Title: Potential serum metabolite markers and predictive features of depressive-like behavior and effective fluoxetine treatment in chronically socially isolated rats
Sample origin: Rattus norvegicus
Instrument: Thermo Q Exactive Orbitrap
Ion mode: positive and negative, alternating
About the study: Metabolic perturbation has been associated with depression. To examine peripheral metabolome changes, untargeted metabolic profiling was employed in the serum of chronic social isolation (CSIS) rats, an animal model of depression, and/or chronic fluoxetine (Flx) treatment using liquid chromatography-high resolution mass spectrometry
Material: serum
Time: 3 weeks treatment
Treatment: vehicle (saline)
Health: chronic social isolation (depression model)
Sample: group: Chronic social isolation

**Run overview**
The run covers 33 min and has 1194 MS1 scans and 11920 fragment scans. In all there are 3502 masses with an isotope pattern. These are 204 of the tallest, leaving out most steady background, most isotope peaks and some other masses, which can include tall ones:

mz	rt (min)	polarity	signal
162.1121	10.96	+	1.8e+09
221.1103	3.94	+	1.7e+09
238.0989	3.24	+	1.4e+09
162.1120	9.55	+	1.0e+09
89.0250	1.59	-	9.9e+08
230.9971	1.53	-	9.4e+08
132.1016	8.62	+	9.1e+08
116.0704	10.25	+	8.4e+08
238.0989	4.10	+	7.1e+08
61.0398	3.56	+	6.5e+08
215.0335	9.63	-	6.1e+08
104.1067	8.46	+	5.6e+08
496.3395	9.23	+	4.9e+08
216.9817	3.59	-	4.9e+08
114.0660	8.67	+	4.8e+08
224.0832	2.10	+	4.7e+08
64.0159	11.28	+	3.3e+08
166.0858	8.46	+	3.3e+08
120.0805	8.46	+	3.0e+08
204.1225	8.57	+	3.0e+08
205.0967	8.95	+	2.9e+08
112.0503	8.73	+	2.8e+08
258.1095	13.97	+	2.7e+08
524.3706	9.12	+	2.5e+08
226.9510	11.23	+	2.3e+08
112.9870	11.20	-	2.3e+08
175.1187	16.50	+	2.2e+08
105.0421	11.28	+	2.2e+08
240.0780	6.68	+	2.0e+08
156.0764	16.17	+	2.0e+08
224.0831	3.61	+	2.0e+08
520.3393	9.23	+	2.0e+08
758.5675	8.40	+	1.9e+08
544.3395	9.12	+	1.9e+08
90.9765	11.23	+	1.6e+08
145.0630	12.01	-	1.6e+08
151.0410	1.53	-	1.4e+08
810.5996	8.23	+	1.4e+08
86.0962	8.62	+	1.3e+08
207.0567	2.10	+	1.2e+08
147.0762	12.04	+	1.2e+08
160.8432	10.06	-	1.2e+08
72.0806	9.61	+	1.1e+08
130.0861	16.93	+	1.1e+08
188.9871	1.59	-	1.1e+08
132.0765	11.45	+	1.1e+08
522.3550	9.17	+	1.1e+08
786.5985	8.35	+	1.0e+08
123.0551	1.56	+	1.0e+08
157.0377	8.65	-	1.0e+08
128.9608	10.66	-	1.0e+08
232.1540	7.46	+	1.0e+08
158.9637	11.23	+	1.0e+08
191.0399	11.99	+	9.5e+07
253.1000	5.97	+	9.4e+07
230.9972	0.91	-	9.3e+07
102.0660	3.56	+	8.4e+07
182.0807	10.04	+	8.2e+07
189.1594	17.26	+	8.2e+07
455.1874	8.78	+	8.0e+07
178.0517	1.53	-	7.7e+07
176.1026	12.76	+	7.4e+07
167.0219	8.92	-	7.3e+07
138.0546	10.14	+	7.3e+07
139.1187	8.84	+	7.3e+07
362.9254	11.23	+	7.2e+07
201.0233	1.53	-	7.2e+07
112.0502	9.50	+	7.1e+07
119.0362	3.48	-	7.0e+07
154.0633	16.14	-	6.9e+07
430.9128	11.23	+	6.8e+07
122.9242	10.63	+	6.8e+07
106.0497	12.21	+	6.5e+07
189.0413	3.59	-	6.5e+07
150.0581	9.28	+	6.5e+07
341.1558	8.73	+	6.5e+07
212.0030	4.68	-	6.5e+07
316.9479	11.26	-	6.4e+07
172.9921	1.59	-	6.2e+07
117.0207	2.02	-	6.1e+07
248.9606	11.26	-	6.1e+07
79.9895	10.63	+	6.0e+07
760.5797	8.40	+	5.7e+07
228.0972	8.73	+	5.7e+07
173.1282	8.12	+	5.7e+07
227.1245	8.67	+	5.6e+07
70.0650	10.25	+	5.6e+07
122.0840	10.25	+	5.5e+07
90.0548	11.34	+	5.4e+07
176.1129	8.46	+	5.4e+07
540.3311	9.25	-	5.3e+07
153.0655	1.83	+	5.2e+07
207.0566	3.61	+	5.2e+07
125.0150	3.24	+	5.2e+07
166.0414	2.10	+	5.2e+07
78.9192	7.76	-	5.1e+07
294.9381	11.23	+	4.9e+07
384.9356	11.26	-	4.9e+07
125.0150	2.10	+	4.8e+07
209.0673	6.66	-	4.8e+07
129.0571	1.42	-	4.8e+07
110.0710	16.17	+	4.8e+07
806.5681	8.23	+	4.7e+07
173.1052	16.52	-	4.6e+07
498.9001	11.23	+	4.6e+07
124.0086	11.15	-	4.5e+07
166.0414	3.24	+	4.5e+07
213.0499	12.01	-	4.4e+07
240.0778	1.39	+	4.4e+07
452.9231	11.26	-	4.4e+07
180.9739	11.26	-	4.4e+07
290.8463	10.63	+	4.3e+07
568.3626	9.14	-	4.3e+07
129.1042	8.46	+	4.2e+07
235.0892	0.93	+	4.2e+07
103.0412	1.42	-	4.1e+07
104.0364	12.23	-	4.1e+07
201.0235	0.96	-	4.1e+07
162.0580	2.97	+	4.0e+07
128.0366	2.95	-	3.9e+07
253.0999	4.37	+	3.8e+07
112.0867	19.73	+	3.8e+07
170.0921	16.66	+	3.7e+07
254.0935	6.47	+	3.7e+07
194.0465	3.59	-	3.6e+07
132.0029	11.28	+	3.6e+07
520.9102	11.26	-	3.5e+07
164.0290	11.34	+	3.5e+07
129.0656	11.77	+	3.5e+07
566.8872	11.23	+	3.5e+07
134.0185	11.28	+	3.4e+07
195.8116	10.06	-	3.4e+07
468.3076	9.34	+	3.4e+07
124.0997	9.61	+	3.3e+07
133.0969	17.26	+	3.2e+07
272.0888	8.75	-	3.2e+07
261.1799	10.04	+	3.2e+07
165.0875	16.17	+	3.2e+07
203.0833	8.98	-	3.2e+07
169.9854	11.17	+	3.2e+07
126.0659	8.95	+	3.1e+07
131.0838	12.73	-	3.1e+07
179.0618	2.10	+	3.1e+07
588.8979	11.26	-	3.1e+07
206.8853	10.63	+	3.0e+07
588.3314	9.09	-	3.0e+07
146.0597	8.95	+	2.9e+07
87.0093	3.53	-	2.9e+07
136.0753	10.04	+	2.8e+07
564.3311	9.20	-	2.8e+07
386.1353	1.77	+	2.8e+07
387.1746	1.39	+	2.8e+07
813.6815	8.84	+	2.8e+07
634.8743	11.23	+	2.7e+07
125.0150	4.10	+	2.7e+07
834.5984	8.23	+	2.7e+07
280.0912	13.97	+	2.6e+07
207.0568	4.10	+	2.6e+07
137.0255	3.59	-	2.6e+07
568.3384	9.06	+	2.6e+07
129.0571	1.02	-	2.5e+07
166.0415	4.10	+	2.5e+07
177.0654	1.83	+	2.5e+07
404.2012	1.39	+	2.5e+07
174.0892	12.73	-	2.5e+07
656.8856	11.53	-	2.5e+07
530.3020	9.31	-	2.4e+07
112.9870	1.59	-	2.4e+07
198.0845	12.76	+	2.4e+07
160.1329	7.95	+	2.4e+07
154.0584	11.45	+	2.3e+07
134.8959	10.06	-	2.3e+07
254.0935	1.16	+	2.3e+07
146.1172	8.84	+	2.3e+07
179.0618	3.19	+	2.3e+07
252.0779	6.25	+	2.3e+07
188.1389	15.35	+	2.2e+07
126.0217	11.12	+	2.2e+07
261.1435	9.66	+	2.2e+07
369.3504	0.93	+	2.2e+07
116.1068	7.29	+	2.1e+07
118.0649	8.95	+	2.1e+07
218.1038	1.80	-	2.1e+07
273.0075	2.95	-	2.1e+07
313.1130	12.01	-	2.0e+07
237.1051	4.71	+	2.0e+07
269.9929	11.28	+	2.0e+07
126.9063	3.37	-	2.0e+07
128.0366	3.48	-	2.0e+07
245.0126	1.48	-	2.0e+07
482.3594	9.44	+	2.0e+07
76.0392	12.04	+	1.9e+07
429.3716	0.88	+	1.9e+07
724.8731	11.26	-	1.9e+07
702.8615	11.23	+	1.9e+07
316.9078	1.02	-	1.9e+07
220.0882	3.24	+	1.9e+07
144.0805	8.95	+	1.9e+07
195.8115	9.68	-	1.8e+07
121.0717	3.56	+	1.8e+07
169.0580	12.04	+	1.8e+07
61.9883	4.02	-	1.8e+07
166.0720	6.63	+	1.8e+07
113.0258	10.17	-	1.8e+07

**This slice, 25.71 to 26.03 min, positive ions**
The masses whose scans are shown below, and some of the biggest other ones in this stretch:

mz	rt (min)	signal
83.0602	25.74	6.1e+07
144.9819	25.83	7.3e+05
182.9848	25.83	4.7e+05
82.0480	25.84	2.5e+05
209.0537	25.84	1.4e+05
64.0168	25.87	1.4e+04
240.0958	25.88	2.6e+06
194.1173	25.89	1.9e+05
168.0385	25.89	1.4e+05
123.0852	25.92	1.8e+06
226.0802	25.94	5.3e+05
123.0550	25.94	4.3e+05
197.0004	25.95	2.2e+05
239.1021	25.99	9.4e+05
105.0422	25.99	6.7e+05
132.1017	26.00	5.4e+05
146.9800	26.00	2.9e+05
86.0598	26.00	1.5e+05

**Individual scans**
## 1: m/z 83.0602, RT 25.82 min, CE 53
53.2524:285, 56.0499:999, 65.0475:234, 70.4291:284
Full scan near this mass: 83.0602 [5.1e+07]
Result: Ion C4H7N2+, likely [M+H]+ of C4H6N2; structure open. This scan alone may not settle the call. Estimated probability 0.71.
Peaks:
- 56.0499 C3H6N+
Ranked candidates for C4H6N2 [M+H]+:
- Fomepizole, Cc1cn[nH]c1 37%
- 1-Methylimidazole, Cn1ccnc1 11%
- 4-methylimidazole, Cc1cnc[nH]1 5%
- not listed 47%

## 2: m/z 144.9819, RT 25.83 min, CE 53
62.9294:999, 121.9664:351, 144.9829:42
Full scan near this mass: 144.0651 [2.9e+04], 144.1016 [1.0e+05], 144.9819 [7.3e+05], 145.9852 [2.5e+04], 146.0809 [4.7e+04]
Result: Reads as inorganic or metal-containing ion. Estimated probability 0.80.

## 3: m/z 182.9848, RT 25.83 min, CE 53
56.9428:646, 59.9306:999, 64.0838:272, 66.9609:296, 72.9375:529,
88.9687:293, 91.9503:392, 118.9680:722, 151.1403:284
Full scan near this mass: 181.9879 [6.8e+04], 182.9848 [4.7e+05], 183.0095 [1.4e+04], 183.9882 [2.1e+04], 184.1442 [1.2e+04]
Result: Reads as inorganic or metal-containing ion. Estimated probability 0.80.

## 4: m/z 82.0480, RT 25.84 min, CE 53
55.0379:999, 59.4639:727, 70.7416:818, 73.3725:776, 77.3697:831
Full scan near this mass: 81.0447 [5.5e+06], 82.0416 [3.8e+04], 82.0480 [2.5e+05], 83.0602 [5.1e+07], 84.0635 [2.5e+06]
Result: Ion formula C4H5N2+; adduct and structure open. What was isolated is the M+1 isotope of that ion.

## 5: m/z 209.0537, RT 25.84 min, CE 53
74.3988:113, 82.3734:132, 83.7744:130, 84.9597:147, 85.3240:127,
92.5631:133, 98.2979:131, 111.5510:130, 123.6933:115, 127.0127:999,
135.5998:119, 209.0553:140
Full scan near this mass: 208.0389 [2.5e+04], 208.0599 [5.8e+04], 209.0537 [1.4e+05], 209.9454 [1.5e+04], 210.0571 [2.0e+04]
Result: Ion formula C12H12ClO+; adduct and structure open. What was isolated is the M+2 isotope of that ion.

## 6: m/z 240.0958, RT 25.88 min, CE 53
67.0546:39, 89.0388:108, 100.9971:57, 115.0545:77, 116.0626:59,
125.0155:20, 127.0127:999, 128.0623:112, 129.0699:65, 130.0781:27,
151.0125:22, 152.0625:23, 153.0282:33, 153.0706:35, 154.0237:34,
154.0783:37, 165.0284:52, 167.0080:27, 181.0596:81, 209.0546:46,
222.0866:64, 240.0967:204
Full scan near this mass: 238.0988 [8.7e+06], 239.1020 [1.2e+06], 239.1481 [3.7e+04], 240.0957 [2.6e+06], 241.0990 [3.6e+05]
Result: Ion formula C13H17ClNO+; adduct and structure open. What was isolated is the M+2 isotope of that ion.

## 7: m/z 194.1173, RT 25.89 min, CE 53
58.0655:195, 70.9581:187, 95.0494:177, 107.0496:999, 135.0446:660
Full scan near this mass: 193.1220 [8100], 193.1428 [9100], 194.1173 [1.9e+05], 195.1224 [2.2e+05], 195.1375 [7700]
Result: Losses from the precursor: C3H9N to 135.0446.

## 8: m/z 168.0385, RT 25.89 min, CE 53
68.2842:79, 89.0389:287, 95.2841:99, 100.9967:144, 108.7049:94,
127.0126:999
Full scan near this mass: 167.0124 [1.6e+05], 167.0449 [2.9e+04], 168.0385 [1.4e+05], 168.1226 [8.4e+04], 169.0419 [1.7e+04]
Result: Ion formula C9H9ClN+; adduct and structure open. What was isolated is the M+2 isotope of that ion. The spectrum may be mixed.

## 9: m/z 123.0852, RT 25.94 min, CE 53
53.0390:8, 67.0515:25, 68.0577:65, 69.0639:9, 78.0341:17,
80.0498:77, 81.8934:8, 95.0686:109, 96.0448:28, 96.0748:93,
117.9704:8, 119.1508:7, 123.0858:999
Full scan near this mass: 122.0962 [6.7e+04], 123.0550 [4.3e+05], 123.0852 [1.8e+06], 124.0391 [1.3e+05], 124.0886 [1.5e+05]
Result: Losses from the precursor: HCN to 96.0748.

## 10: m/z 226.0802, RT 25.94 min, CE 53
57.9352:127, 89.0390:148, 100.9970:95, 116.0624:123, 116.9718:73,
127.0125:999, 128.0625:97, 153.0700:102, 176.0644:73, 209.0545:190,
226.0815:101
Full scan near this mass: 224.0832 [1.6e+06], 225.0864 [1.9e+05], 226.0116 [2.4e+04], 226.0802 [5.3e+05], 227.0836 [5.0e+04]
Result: Ion formula C12H15ClNO+; adduct and structure open. What was isolated is the M+2 isotope of that ion.

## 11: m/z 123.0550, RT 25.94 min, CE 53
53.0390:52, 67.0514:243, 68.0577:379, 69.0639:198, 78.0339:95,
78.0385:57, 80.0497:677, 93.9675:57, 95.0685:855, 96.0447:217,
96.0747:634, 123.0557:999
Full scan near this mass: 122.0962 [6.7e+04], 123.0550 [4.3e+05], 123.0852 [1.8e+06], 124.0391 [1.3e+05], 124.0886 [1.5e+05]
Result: Ion formula C6H7N2O+; adduct and structure open. The spectrum may be mixed.

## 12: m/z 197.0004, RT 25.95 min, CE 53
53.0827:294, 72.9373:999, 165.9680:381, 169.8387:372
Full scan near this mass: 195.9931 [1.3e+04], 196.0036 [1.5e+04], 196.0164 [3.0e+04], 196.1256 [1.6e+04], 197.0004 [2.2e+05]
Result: Reads as inorganic or metal-containing ion. Estimated probability 0.65.

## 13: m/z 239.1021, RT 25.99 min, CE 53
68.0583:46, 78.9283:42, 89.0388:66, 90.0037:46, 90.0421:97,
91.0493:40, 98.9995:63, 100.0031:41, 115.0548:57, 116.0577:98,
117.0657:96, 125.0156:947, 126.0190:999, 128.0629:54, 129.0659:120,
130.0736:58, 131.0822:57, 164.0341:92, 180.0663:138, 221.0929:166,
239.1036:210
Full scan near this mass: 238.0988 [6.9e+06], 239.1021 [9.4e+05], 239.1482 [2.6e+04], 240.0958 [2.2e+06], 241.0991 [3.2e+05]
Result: Ion formula C13H17ClNO+; adduct and structure open. What was isolated is the M+1 isotope of that ion.

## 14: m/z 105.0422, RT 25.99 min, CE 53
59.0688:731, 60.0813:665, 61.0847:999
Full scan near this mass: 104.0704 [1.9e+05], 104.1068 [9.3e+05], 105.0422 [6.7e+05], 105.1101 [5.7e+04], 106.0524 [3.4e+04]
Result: Ion formula C4H6N2Na+; adduct and structure open. Another ion of the same compound would help confirm this.

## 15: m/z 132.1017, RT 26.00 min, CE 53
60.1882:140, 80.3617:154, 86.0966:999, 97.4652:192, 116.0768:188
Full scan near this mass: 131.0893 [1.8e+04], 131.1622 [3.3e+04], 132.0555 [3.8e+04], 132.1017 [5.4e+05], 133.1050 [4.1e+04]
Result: Ion C6H14NO2+, likely [M+H]+ of C6H13NO2; structure open. Estimated probability 0.73. Class: Carboxylic acids and derivatives. This scan alone may not settle the call.
Peaks:
- 86.0966 C5H12N+
Ranked candidates for C6H13NO2 [M+H]+:
- Isoleucine, CCC(C)C(N)C(=O)O 25%
- Leucine, CC(C)CC(N)C(=O)O 5%
- Norleucine, CCCCC(N)C(=O)O 3%
- not listed 67%

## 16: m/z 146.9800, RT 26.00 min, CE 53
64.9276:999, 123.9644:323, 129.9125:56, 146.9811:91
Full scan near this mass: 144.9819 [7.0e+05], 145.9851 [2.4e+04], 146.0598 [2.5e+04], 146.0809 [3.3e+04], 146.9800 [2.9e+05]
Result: Reads as inorganic or metal-containing ion. This scan alone may not settle the call. Estimated probability 0.78.

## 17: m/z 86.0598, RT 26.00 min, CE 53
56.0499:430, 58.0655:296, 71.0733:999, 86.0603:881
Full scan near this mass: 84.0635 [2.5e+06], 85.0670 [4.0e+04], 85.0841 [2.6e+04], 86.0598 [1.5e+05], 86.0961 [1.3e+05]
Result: Ion C4H8NO+, likely [M+H]+ of C4H7NO; structure open. The spectrum may be mixed.

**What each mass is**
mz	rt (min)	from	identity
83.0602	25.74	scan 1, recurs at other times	probably C4H6N2 [M+H]+ (perhaps background, or a peak's tail)
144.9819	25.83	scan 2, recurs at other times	probably an inorganic or metal-containing ion (perhaps background, or a peak's tail)
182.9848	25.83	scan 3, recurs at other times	probably an inorganic or metal-containing ion (perhaps background, or a peak's tail)
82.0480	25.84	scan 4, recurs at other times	perhaps an isotope peak of C4H5N2+ (perhaps background, or a peak's tail)
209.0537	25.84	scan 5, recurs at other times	perhaps an isotope peak of C12H12ClO+ (perhaps background, or a peak's tail)
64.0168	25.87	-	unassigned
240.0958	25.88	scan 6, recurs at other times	perhaps an isotope peak of C13H17ClNO+ (perhaps background, or a peak's tail)
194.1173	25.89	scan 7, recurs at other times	unassigned (perhaps background, or a peak's tail)
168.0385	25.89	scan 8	perhaps an isotope peak of C9H9ClN+
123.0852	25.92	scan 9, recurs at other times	unassigned (perhaps background, or a peak's tail)
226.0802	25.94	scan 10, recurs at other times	perhaps an isotope peak of C12H15ClNO+ (perhaps background, or a peak's tail)
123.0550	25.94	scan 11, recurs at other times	probably C6H7N2O+ (the spectrum may be mixed) (perhaps background, or a peak's tail)
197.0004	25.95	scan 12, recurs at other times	probably an inorganic or metal-containing ion (perhaps background, or a peak's tail)
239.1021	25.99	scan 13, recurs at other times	perhaps an isotope peak of C13H17ClNO+ (perhaps background, or a peak's tail)
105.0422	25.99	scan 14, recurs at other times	probably C4H6N2Na+ (perhaps background, or a peak's tail)
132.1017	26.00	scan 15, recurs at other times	probably C6H13NO2 [M+H]+ (perhaps background, or a peak's tail)
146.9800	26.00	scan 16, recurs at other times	probably an inorganic or metal-containing ion (perhaps background, or a peak's tail)
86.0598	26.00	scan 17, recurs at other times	probably C4H7NO [M+H]+ (the spectrum may be mixed) (perhaps background, or a peak's tail)